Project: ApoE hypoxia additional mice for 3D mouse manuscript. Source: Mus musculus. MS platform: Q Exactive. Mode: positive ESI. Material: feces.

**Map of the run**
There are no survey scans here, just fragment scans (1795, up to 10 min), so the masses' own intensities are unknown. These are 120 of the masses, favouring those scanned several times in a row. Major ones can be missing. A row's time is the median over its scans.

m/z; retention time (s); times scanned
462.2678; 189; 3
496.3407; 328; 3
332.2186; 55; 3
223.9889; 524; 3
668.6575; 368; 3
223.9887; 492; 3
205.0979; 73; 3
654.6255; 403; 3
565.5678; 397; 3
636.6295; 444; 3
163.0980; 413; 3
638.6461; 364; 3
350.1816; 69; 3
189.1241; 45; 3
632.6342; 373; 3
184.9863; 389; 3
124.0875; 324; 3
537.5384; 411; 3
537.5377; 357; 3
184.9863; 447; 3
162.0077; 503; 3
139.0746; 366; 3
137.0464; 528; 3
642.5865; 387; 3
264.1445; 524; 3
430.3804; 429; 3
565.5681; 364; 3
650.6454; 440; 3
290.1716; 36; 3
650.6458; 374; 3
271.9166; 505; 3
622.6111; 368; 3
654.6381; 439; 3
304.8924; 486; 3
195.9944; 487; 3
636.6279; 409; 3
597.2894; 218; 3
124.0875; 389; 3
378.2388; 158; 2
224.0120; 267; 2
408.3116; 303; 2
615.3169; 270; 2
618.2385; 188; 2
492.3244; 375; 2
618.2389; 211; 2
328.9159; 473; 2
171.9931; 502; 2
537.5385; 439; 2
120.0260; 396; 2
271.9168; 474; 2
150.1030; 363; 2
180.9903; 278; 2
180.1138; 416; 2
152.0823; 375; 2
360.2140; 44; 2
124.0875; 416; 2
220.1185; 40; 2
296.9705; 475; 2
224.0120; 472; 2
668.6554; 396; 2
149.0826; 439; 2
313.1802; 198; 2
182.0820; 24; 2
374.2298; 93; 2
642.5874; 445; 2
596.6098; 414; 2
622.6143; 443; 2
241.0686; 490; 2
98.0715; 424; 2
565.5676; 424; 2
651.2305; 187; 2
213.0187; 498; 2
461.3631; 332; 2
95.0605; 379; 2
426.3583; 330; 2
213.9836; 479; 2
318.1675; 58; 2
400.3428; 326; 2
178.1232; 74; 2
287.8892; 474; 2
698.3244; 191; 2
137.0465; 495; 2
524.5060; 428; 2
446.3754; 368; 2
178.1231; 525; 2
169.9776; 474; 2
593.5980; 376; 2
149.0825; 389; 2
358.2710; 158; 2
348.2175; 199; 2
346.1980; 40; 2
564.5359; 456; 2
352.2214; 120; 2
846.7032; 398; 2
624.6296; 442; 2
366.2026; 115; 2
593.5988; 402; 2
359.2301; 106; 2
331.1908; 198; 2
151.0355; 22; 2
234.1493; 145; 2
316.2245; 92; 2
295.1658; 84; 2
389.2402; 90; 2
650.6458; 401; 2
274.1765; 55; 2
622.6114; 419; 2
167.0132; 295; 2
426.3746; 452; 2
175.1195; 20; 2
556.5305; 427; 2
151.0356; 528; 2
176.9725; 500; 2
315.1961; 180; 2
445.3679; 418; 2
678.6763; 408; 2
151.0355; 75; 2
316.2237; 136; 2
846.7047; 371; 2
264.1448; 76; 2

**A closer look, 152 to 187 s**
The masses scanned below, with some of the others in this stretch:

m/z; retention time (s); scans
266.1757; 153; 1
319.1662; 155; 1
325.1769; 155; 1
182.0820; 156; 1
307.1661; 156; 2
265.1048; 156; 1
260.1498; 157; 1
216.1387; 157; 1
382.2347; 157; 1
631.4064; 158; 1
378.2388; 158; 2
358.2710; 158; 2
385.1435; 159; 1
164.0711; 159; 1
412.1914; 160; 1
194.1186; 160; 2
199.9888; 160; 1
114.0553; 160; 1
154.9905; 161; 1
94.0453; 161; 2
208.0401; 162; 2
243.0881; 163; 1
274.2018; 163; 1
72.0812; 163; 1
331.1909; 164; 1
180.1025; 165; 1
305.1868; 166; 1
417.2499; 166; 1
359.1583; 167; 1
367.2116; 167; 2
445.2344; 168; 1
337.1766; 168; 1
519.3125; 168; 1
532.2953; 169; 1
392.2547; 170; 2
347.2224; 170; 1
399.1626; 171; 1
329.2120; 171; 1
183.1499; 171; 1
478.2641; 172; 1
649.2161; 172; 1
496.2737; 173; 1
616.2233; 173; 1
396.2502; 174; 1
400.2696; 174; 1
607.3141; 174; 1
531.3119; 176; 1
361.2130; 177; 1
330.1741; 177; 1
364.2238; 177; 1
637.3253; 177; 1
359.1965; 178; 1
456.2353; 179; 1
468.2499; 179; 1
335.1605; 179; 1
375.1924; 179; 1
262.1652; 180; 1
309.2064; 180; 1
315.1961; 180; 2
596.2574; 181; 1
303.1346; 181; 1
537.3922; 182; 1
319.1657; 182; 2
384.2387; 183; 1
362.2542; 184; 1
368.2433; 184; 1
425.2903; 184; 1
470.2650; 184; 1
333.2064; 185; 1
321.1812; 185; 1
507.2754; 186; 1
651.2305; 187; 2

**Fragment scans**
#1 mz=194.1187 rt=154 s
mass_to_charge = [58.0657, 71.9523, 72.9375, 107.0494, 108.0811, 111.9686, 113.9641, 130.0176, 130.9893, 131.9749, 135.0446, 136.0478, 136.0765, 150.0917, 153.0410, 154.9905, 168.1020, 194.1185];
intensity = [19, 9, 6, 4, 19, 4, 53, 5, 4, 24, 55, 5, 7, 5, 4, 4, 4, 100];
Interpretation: [M]+ of C11H16NO2; best candidate, uncertain: (4-carboxyphenyl)methyl-trimethylazanium, C[N+](C)(C)Cc1ccc(C(=O)O)cc1. Confidence 0.58.
Chance of each structure for C11H16NO2 [M]+: (4-carboxyphenyl)methyl-trimethylazanium, C[N+](C)(C)Cc1ccc(C(=O)O)cc1: 58%; not listed: 42%
Assigned peaks: 194.1185 precursor; 168.1020 C9H14NO2+; 150.0917 C9H12NO+; 136.0765 C8H10NO+; 135.0446 C8H7O2+; 108.0811 C7H10N+; 107.0494 C7H7O+; 58.0657 C3H8N+

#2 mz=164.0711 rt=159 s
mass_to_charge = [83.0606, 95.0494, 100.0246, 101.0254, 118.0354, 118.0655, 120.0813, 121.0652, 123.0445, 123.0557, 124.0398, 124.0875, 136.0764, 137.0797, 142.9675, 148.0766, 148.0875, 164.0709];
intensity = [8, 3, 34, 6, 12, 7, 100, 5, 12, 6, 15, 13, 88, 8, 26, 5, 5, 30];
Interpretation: [M+H-H2O]+ of C9H11NO3; best candidate, uncertain: Tyrosine, NC(Cc1ccc(O)cc1)C(=O)O. Confidence 0.64.
Chance of each structure for C9H11NO3 [M+H-H2O]+: Tyrosine, NC(Cc1ccc(O)cc1)C(=O)O: 64%; not listed: 36%
Assigned peaks: 164.0709 precursor; 136.0764 C8H10NO+; 124.0398 C6H6NO2+; 123.0445 C7H7O2+; 121.0652 C8H9O+; 120.0813 C8H10N+; 118.0655 C8H8N+

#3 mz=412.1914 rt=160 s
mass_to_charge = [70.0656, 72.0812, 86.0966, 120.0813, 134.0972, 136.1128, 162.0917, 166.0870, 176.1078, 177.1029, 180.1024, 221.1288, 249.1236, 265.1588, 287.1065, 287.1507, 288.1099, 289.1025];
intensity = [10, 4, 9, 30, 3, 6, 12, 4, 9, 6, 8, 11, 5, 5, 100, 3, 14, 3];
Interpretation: Tentative formulas, best first: C19H30N3O5S+ 0.15. Fragments with one fitting formula: 136.1128 C9H14N+, 120.0813 C8H10N+, 86.0966 C5H12N+, 70.0656 C4H8N+. Often a marker: 120.0813 (phenylalanine immonium); isomers are possible.

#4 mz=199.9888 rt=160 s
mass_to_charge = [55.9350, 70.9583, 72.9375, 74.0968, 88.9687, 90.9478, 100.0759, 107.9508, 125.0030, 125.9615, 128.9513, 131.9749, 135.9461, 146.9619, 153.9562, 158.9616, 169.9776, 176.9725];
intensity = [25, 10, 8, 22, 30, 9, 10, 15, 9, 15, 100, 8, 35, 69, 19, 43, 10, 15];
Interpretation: Reads as inorganic or metal-containing ion. Confidence 0.80.

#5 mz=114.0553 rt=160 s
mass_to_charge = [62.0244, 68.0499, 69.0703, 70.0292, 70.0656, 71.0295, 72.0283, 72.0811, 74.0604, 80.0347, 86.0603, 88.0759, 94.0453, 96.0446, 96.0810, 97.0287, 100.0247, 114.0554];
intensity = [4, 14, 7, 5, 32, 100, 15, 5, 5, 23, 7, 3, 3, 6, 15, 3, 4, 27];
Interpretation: Ion formula C5H8NO2+; adduct and structure open. Another ion of the same compound would help confirm this. Much of the strong signal is not assigned to this ion.

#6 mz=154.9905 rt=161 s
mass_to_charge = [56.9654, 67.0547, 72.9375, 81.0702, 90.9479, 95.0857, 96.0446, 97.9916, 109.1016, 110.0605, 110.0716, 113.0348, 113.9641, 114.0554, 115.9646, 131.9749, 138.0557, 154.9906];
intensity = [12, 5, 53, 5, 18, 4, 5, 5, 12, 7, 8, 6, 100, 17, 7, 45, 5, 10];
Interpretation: Reads as inorganic or metal-containing ion. Confidence 0.80.

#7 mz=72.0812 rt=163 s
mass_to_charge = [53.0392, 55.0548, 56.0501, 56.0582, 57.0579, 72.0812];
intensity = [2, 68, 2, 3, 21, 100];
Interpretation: Best ion formula, uncertain: C4H10N+. May be an in-source fragment. Confidence 0.87.
Assigned peaks: 72.0812 precursor; 55.0548 C4H7+

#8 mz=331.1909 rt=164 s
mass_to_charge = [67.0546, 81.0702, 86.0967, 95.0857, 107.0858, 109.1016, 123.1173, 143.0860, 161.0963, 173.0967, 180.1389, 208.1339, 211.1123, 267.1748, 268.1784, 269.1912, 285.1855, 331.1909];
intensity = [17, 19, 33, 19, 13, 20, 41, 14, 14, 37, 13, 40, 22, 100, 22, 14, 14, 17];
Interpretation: Precursor loses CH2O2 to 285.1855, CH2O2 + H2O to 267.1748. Fragments with one fitting formula: 143.0860 C11H11+, 123.1173 C9H15+, 109.1016 C8H13+, 107.0858 C8H11+, 95.0857 C7H11+, 86.0967 C5H12N+, 81.0702 C6H9+, 67.0546 C5H7+. Often a marker: 86.0967 (leucine or isoleucine immonium); isomers are possible.

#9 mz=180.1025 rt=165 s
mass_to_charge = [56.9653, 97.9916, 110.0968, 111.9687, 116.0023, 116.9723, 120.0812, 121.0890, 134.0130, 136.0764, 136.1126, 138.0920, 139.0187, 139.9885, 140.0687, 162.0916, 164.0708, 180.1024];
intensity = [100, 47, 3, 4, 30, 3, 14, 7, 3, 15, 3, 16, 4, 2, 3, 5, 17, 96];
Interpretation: Best ion formula, uncertain: C10H14NO2+. Much of the strong signal is not assigned to this ion.

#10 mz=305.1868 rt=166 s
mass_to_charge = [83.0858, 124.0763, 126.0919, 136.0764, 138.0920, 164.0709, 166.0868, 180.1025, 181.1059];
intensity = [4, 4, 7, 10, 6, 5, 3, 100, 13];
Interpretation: Ion formula C17H25N2O3+; adduct and structure open. This scan alone may not settle the call. Confidence 0.93.
Assigned peaks: 180.1025 C10H14NO2+; 164.0709 C9H10NO2+; 138.0920 C8H12NO+; 136.0764 C8H10NO+; 126.0919 C7H12NO+; 124.0763 C7H10NO+

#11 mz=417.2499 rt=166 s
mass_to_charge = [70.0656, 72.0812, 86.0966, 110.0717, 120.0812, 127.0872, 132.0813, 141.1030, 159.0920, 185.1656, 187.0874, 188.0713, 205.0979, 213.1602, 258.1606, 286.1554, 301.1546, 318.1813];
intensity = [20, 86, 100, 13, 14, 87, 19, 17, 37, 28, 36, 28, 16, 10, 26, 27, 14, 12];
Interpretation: [M+H]+ of C22H32N4O4; a weak lead is CC(C)CC(NC(=O)C(N)C(C)C)C(=O)NC(Cc1c[nH]c2ccccc12)C(=O)O or something close to it. Confidence 0.52.
Chance of each structure for C22H32N4O4 [M+H]+: CC(C)CC(NC(=O)C(N)C(C)C)C(=O)NC(Cc1c[nH]c2ccccc12)C(=O)O: 14%; CCC(C)C(NC(=O)C(N)C(C)C)C(=O)NC(Cc1c[nH]c2ccccc12)C(=O)O: 5%; not listed: 81%
Assigned peaks: 318.1813 C17H24N3O3+; 301.1546 C17H21N2O3+; 286.1554 C16H20N3O2+; 258.1606 C15H20N3O+; 213.1602 C11H21N2O2+; 205.0979 C11H13N2O2+; 188.0713 C11H10NO2+; 187.0874 C11H11N2O+; 185.1656 C10H21N2O+; 159.0920 C10H11N2+; 141.1030 C7H13N2O+; 132.0813 C9H10N+; 127.0872 C6H11N2O+; 120.0812 C8H10N+; 110.0717 C5H8N3+; 86.0966 C5H12N+; 72.0812 C4H10N+; 70.0656 C4H8N+

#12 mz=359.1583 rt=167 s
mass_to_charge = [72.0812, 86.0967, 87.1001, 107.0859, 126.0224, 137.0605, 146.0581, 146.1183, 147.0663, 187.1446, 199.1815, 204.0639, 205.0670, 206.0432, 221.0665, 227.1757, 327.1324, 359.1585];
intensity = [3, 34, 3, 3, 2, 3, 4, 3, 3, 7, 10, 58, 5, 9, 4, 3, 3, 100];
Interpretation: Ion C17H24N2NaO5+, likely [M+Na]+ of C17H24N2O5; structure open. Confidence 0.75.
Assigned peaks: 359.1585 precursor; 327.1324 C16H20N2NaO4+; 206.0432 C8H9NNaO4+; 204.0639 C9H11NNaO3+; 187.1446 C9H19N2O2+; 147.0663 C6H11O4+; 146.1183 C7H16NO2+; 146.0581 C7H9NNaO+; 137.0605 C8H9O2+; 107.0859 C8H11+; 86.0967 C5H12N+; 72.0812 C4H10N+

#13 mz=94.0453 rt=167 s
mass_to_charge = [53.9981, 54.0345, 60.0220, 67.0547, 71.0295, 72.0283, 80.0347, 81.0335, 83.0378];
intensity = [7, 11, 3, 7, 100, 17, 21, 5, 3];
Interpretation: Unknown.

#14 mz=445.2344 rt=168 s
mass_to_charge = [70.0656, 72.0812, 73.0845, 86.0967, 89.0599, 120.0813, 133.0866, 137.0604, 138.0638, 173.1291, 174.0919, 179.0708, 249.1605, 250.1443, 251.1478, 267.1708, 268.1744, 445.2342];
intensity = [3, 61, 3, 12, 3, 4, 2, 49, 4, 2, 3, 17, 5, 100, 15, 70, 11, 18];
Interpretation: [M+H]+ of C24H32N2O6; best candidate, uncertain: JBIR-94, COc1cc(CCC(=O)NCCCCNC(=O)CCc2ccc(O)c(OC)c2)ccc1O. Confidence 0.69.
Chance of each structure for C24H32N2O6 [M+H]+: JBIR-94, COc1cc(CCC(=O)NCCCCNC(=O)CCc2ccc(O)c(OC)c2)ccc1O: 69%; not listed: 31%
Assigned peaks: 445.2342 precursor; 267.1708 C14H23N2O3+; 250.1443 C14H20NO3+; 249.1605 C14H21N2O2+; 179.0708 C10H11O3+; 137.0604 C8H9O2+; 120.0813 C8H10N+; 86.0967 C5H12N+; 72.0812 C4H10N+

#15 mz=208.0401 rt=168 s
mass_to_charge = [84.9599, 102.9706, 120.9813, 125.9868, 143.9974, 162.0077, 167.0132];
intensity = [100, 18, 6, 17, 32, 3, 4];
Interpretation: Probably not a sample metabolite as such: calcium adduct ion, CaC7H10N3O2+. Confidence 0.80.

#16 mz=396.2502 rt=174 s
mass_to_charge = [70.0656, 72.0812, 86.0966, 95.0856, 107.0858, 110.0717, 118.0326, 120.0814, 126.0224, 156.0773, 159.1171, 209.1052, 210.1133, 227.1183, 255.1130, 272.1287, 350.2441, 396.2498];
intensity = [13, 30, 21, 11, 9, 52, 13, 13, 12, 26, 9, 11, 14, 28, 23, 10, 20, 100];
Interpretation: Tentative formulas, best first: C20H34N3O5+ 0.69. If right, neutral C20H33N3O5, [M+H]+. Under C20H34N3O5+: peaks explained: 350.2441 C19H32N3O3+, 210.1133 C11H16NO3+, 159.1171 C12H15+, 156.0773 C6H10N3O2+, 120.0814 C8H10N+, 110.0717 C5H8N3+, 107.0858 C8H11+, 95.0856 C7H11+, 86.0966 C5H12N+, 72.0812 C4H10N+, 70.0656 C4H8N+. Precursor loses CH2O2 to 350.2441.

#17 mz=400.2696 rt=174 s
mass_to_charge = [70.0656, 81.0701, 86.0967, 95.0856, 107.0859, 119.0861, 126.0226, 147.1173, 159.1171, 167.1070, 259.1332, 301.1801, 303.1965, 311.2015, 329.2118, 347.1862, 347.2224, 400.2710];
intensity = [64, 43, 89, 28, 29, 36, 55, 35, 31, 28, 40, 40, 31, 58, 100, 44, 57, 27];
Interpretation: Best ion formula, uncertain: C21H38NO6+. Confidence 0.89.
Assigned peaks: 400.2710 precursor; 347.2224 C21H31O4+; 329.2118 C21H29O3+; 311.2015 C21H27O2+; 303.1965 C19H27O3+; 301.1801 C19H25O3+; 167.1070 C10H15O2+; 159.1171 C12H15+; 147.1173 C11H15+; 119.0861 C9H11+; 107.0859 C8H11+; 95.0856 C7H11+; 81.0701 C6H9+

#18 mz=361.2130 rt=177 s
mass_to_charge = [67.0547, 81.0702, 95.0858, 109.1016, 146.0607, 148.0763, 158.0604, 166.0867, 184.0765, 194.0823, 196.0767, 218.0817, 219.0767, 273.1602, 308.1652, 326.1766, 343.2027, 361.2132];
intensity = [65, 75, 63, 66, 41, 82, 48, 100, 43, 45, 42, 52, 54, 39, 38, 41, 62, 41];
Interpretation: Formula C20H28N2O4 ([M+H]+), rings plus double bonds: 8. No structure assigned.
Assigned peaks: 361.2132 precursor; 343.2027 C20H27N2O3+; 326.1766 C20H24NO3+; 308.1652 C20H22NO2+; 273.1602 C16H21N2O2+; 219.0767 C11H11N2O3+; 218.0817 C12H12NO3+; 196.0767 C13H10NO+; 194.0823 C10H12NO3+; 184.0765 C12H10NO+; 166.0867 C9H12NO2+; 158.0604 C10H8NO+; 148.0763 C9H10NO+; 146.0607 C9H8NO+; 109.1016 C8H13+; 95.0858 C7H11+; 81.0702 C6H9+; 67.0547 C5H7+

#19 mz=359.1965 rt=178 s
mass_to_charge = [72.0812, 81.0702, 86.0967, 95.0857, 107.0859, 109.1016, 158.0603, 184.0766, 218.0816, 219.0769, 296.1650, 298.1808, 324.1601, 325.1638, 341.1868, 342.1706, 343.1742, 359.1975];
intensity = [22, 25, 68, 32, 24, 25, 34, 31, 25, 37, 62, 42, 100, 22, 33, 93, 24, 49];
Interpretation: Formula only (level 4): C20H26N2O4, [M+H]+.
Assigned peaks: 359.1975 precursor; 342.1706 C20H24NO4+; 341.1868 C20H25N2O3+; 324.1601 C20H22NO3+; 298.1808 C19H24NO2+; 296.1650 C19H22NO2+; 219.0769 C11H11N2O3+; 218.0816 C12H12NO3+; 184.0766 C12H10NO+; 158.0603 C10H8NO+; 109.1016 C8H13+; 107.0859 C8H11+; 95.0857 C7H11+; 86.0967 C5H12N+; 81.0702 C6H9+; 72.0812 C4H10N+

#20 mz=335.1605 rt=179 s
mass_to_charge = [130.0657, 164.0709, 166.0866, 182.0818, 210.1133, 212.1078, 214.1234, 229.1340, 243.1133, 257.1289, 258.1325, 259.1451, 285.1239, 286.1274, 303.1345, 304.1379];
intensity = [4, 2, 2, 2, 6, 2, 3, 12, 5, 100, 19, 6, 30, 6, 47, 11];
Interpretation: Ion C17H23N2O5+, likely [M+H]+ of C17H22N2O5; structure open. Confidence 0.99.
Assigned peaks: 303.1345 C16H19N2O4+; 285.1239 C16H17N2O3+; 259.1451 C15H19N2O2+; 257.1289 C15H17N2O2+; 243.1133 C14H15N2O2+; 229.1340 C14H17N2O+; 210.1133 C11H16NO3+; 130.0657 C9H8N+

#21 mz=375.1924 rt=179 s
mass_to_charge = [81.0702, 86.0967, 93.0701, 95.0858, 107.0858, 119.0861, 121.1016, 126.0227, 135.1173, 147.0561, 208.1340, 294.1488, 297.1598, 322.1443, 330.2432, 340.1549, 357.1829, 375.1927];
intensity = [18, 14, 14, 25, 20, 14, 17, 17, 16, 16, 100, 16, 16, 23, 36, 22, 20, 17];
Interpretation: Ion formula C20H27N2O5+; adduct and structure open. Confidence 0.94.
Assigned peaks: 375.1927 precursor; 357.1829 C20H25N2O4+; 340.1549 C20H22NO4+; 322.1443 C20H20NO3+; 297.1598 C18H21N2O2+; 294.1488 C19H20NO2+; 208.1340 C12H18NO2+; 147.0561 C8H7N2O+; 135.1173 C10H15+; 121.1016 C9H13+; 119.0861 C9H11+; 107.0858 C8H11+; 95.0858 C7H11+; 93.0701 C7H9+; 86.0967 C5H12N+; 81.0702 C6H9+

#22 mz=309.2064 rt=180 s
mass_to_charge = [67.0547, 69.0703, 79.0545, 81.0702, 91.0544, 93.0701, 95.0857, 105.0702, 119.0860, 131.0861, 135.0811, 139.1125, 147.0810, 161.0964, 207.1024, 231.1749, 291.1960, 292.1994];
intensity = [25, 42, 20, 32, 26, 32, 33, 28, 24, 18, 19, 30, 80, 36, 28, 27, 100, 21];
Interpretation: Ion formula C18H29O4+; adduct and structure open. Confidence 1.00.
Assigned peaks: 291.1960 C18H27O3+; 231.1749 C16H23O+; 207.1024 C12H15O3+; 161.0964 C11H13O+; 147.0810 C10H11O+; 139.1125 C9H15O+; 135.0811 C9H11O+; 131.0861 C10H11+; 119.0860 C9H11+; 105.0702 C8H9+; 95.0857 C7H11+; 93.0701 C7H9+; 91.0544 C7H7+; 81.0702 C6H9+; 79.0545 C6H7+; 69.0703 C5H9+; 67.0547 C5H7+

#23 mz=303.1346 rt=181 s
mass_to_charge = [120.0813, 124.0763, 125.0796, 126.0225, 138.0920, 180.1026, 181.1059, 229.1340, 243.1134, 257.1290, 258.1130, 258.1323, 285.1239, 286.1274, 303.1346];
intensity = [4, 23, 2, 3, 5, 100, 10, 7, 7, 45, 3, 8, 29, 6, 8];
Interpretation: Ion formula C16H19N2O4+; adduct and structure open. Confidence 0.99.
Assigned peaks: 303.1346 precursor; 285.1239 C16H17N2O3+; 257.1290 C15H17N2O2+; 243.1134 C14H15N2O2+; 229.1340 C14H17N2O+; 180.1026 C10H14NO2+; 138.0920 C8H12NO+; 124.0763 C7H10NO+

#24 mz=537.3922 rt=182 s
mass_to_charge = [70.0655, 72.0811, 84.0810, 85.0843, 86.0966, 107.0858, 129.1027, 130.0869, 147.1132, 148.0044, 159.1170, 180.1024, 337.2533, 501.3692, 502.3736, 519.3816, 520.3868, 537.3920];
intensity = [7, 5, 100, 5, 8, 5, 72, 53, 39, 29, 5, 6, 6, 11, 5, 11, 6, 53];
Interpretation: Ion C30H53N2O6+, likely [M+H]+ of C30H52N2O6; structure open. Confidence 0.98.
Chance of each structure for C30H52N2O6 [M+H]+: Lys-bMCA, CC(CCC(=O)NC(CCCCN)C(=O)O)C1CCC2C3C(O)C(O)C4CC(O)CCC4(C)C3CCC12C (in silico): 7%; Lys-CA, CC(CCC(=O)NC(CCCCN)C(=O)O)C1CCC2C3C(O)CC4CC(O)CCC4(C)C3CC(O)C12C: 5%; not listed: 88%
Assigned peaks: 537.3920 precursor; 519.3816 C30H51N2O5+; 501.3692 C30H49N2O4+; 180.1024 C10H14NO2+; 159.1170 C12H15+; 147.1132 C6H15N2O2+; 130.0869 C6H12NO2+; 129.1027 C6H13N2O+; 107.0858 C8H11+; 86.0966 C5H12N+; 84.0810 C5H10N+; 72.0811 C4H10N+; 70.0655 C4H8N+

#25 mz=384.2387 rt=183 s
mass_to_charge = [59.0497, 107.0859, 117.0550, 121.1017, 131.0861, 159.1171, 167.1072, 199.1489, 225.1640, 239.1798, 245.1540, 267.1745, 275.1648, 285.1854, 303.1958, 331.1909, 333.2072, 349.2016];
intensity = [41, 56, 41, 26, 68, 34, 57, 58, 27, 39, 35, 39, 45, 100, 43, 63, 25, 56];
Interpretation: Ion formula C20H34NO6+; adduct and structure open. Confidence 0.98.
Assigned peaks: 349.2016 C20H29O5+; 331.1909 C20H27O4+; 303.1958 C19H27O3+; 285.1854 C19H25O2+; 275.1648 C17H23O3+; 267.1745 C19H23O+; 239.1798 C18H23+; 225.1640 C17H21+; 199.1489 C15H19+; 167.1072 C10H15O2+; 159.1171 C12H15+; 131.0861 C10H11+; 121.1017 C9H13+; 117.0550 C5H9O3+; 107.0859 C8H11+; 59.0497 C3H7O+

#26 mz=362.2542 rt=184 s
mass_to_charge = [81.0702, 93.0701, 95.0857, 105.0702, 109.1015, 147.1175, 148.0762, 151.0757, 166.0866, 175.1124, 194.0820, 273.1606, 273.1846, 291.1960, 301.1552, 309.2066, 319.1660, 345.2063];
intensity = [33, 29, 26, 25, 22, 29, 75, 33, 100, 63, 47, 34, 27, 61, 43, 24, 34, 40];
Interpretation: Ion formula C18H36NO6+; adduct and structure open. Confidence 0.99.
Assigned peaks: 309.2066 C18H29O4+; 291.1960 C18H27O3+; 194.0820 C10H12NO3+; 175.1124 C12H15O+; 166.0866 C9H12NO2+; 151.0757 C9H11O2+; 147.1175 C11H15+; 109.1015 C8H13+; 105.0702 C8H9+; 95.0857 C7H11+; 93.0701 C7H9+; 81.0702 C6H9+

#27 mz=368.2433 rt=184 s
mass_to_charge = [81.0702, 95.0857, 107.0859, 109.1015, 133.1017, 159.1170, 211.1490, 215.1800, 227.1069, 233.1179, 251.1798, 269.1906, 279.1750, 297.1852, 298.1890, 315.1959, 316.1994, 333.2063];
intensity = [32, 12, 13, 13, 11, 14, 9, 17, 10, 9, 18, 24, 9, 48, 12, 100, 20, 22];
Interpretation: Ion C20H34NO5+, likely [M+NH4]+ of C20H30O5; structure open. Confidence 0.97.
Assigned peaks: 333.2063 C20H29O4+; 315.1959 C20H27O3+; 297.1852 C20H25O2+; 279.1750 C20H23O+; 269.1906 C19H25O+; 251.1798 C19H23+; 215.1800 C16H23+; 159.1170 C12H15+; 133.1017 C10H13+; 109.1015 C8H13+; 107.0859 C8H11+; 95.0857 C7H11+; 81.0702 C6H9+

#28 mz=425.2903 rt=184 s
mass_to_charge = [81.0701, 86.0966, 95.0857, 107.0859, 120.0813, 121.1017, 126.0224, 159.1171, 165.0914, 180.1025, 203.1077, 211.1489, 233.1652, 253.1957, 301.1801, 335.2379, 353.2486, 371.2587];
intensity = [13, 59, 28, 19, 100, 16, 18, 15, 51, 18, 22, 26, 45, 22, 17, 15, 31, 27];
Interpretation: Precursor loses 3 H2O to 371.2587. Fragments with one fitting formula: 159.1171 C12H15+, 121.1017 C9H13+, 120.0813 C8H10N+, 107.0859 C8H11+, 95.0857 C7H11+, 86.0966 C5H12N+, 81.0701 C6H9+. Often a marker: 120.0813 (phenylalanine immonium), 86.0966 (leucine or isoleucine immonium); isomers are possible.

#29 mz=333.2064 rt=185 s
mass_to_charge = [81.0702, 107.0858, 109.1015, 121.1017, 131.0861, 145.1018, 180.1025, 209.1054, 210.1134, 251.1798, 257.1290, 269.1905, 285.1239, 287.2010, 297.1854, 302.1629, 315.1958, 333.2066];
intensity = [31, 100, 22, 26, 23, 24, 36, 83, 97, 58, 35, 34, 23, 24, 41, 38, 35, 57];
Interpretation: Comes out with scan 27, and together they fit one molecule, C20H30O5, as [M+NH4]+ there and [M+H-H2O]+ here. So this ion is probably C20H29O4+.
Chance of each structure for C20H28O4 [M+H]+: CC(C)(O)c1ccc2c(c1)C(O)CC1C(C)(C(=O)O)CCCC21C: 15%; not listed: 85%
Assigned peaks: 333.2066 precursor; 315.1958 C20H27O3+; 297.1854 C20H25O2+; 287.2010 C19H27O2+; 269.1905 C19H25O+; 251.1798 C19H23+; 145.1018 C11H13+; 131.0861 C10H11+; 121.1017 C9H13+; 109.1015 C8H13+; 107.0858 C8H11+; 81.0702 C6H9+

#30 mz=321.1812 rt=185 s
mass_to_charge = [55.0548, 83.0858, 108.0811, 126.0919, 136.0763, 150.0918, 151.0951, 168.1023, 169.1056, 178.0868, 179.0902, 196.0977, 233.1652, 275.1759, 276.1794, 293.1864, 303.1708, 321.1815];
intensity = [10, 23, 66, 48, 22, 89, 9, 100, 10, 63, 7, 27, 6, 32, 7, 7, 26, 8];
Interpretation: Ion C17H25N2O4+, likely [M+H]+ of C17H24N2O4; structure open. Confidence 0.92.
Assigned peaks: 321.1815 precursor; 303.1708 C17H23N2O3+; 293.1864 C16H25N2O3+; 275.1759 C16H23N2O2+; 233.1652 C14H21N2O+; 196.0977 C10H14NO3+; 178.0868 C10H12NO2+; 168.1023 C9H14NO2+; 150.0918 C9H12NO+; 136.0763 C8H10NO+; 126.0919 C7H12NO+; 108.0811 C7H10N+; 83.0858 C6H11+; 55.0548 C4H7+

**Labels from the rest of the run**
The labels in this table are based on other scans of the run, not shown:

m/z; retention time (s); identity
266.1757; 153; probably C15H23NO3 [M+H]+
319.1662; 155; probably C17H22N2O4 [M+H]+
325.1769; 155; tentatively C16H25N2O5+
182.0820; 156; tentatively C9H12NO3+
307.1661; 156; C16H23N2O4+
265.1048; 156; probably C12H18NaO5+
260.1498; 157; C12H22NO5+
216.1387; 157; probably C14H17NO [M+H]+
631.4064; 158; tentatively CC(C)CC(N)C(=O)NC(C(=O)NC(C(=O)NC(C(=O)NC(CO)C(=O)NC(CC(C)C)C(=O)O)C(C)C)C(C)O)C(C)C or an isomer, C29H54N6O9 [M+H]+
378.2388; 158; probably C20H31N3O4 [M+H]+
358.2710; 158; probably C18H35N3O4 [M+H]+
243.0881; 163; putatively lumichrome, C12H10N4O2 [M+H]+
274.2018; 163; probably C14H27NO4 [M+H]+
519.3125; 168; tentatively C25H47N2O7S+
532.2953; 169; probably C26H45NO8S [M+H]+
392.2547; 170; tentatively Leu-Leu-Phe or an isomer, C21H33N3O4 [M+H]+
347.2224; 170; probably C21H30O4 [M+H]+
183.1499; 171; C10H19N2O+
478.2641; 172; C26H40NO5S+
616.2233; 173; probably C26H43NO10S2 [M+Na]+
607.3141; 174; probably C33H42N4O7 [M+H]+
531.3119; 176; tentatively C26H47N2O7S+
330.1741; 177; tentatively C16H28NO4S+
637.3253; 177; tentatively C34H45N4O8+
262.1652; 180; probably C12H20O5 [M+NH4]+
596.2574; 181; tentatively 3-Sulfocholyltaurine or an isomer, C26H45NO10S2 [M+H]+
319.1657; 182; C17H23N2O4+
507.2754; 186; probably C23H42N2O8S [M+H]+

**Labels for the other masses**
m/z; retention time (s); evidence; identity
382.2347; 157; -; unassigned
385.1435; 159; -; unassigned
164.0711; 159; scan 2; tentatively Tyrosine, C9H11NO3 [M+H-H2O]+
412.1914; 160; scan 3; unassigned
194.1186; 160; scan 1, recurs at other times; tentatively (4-carboxyphenyl)methyl-trimethylazanium, C11H16NO2 [M]+, usually a lab contaminant (perhaps background, or a peak's tail)
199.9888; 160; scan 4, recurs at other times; probably an inorganic or metal-containing ion (perhaps background, or a peak's tail)
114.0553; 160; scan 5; probably C5H8NO2+ (the spectrum may be mixed)
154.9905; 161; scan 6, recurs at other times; probably an inorganic or metal-containing ion (perhaps background, or a peak's tail)
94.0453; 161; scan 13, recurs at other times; unassigned (perhaps background, or a peak's tail)
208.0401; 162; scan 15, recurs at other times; probably a calcium adduct ion (perhaps background, or a peak's tail)
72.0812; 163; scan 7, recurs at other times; tentatively C4H10N+ (perhaps background, or a peak's tail)
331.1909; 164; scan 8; unassigned
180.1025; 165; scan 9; tentatively C10H14NO2+ (the spectrum may be mixed)
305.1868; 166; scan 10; probably C17H25N2O3+
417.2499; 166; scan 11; tentatively CC(C)CC(NC(=O)C(N)C(C)C)C(=O)NC(Cc1c[nH]c2ccccc12)C(=O)O or an isomer, C22H32N4O4 [M+H]+
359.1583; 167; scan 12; probably C17H24N2O5 [M+Na]+
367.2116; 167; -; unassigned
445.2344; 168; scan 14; tentatively JBIR-94, C24H32N2O6 [M+H]+
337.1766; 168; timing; probably [M+H]+ of the molecule that gives 359.1583 (C17H24N2O5)
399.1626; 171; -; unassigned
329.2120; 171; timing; probably [M+H-H2O]+ of the molecule that gives 347.2224 (C21H30O4)
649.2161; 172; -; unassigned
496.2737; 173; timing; probably [M+H-2H2O]+ of the molecule that gives 532.2953 (C26H45NO8S)
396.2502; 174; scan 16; unassigned
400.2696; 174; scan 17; tentatively C21H38NO6+
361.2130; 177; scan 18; probably C20H28N2O4 [M+H]+
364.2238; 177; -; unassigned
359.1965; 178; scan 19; probably C20H26N2O4 [M+H]+
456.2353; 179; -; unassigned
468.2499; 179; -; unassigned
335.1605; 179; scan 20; probably C17H22N2O5 [M+H]+
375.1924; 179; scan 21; C20H27N2O5+
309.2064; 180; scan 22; C18H29O4+
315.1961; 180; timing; probably [M+H-2H2O]+ of the molecule that gives 368.2433 (C20H30O5)
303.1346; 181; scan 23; C16H19N2O4+
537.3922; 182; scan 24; probably C30H52N2O6 [M+H]+
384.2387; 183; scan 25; C20H34NO6+
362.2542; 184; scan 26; C18H36NO6+
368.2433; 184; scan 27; probably C20H30O5 [M+NH4]+
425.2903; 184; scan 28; unassigned
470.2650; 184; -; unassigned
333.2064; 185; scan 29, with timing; probably [M+H-H2O]+ of the molecule that gives 368.2433 (C20H30O5)
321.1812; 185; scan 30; probably C17H24N2O4 [M+H]+
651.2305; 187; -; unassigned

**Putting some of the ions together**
- At 167 s, 2 masses probably come from one molecule, C17H24N2O5: 359.1583 [M+Na]+ and 337.1766 [M+H]+.
- At 169 s, 2 masses probably come from one molecule, C26H45NO8S: 532.2953 [M+H]+ and 496.2737 [M+H-2H2O]+.
- At 170 s, 2 masses probably come from one molecule, C21H30O4: 347.2224 [M+H]+ and 329.2120 [M+H-H2O]+.
- At 184 s, 3 masses probably come from one molecule, C20H30O5: 368.2433 [M+NH4]+, 333.2064 [M+H-H2O]+ and 315.1961 [M+H-2H2O]+.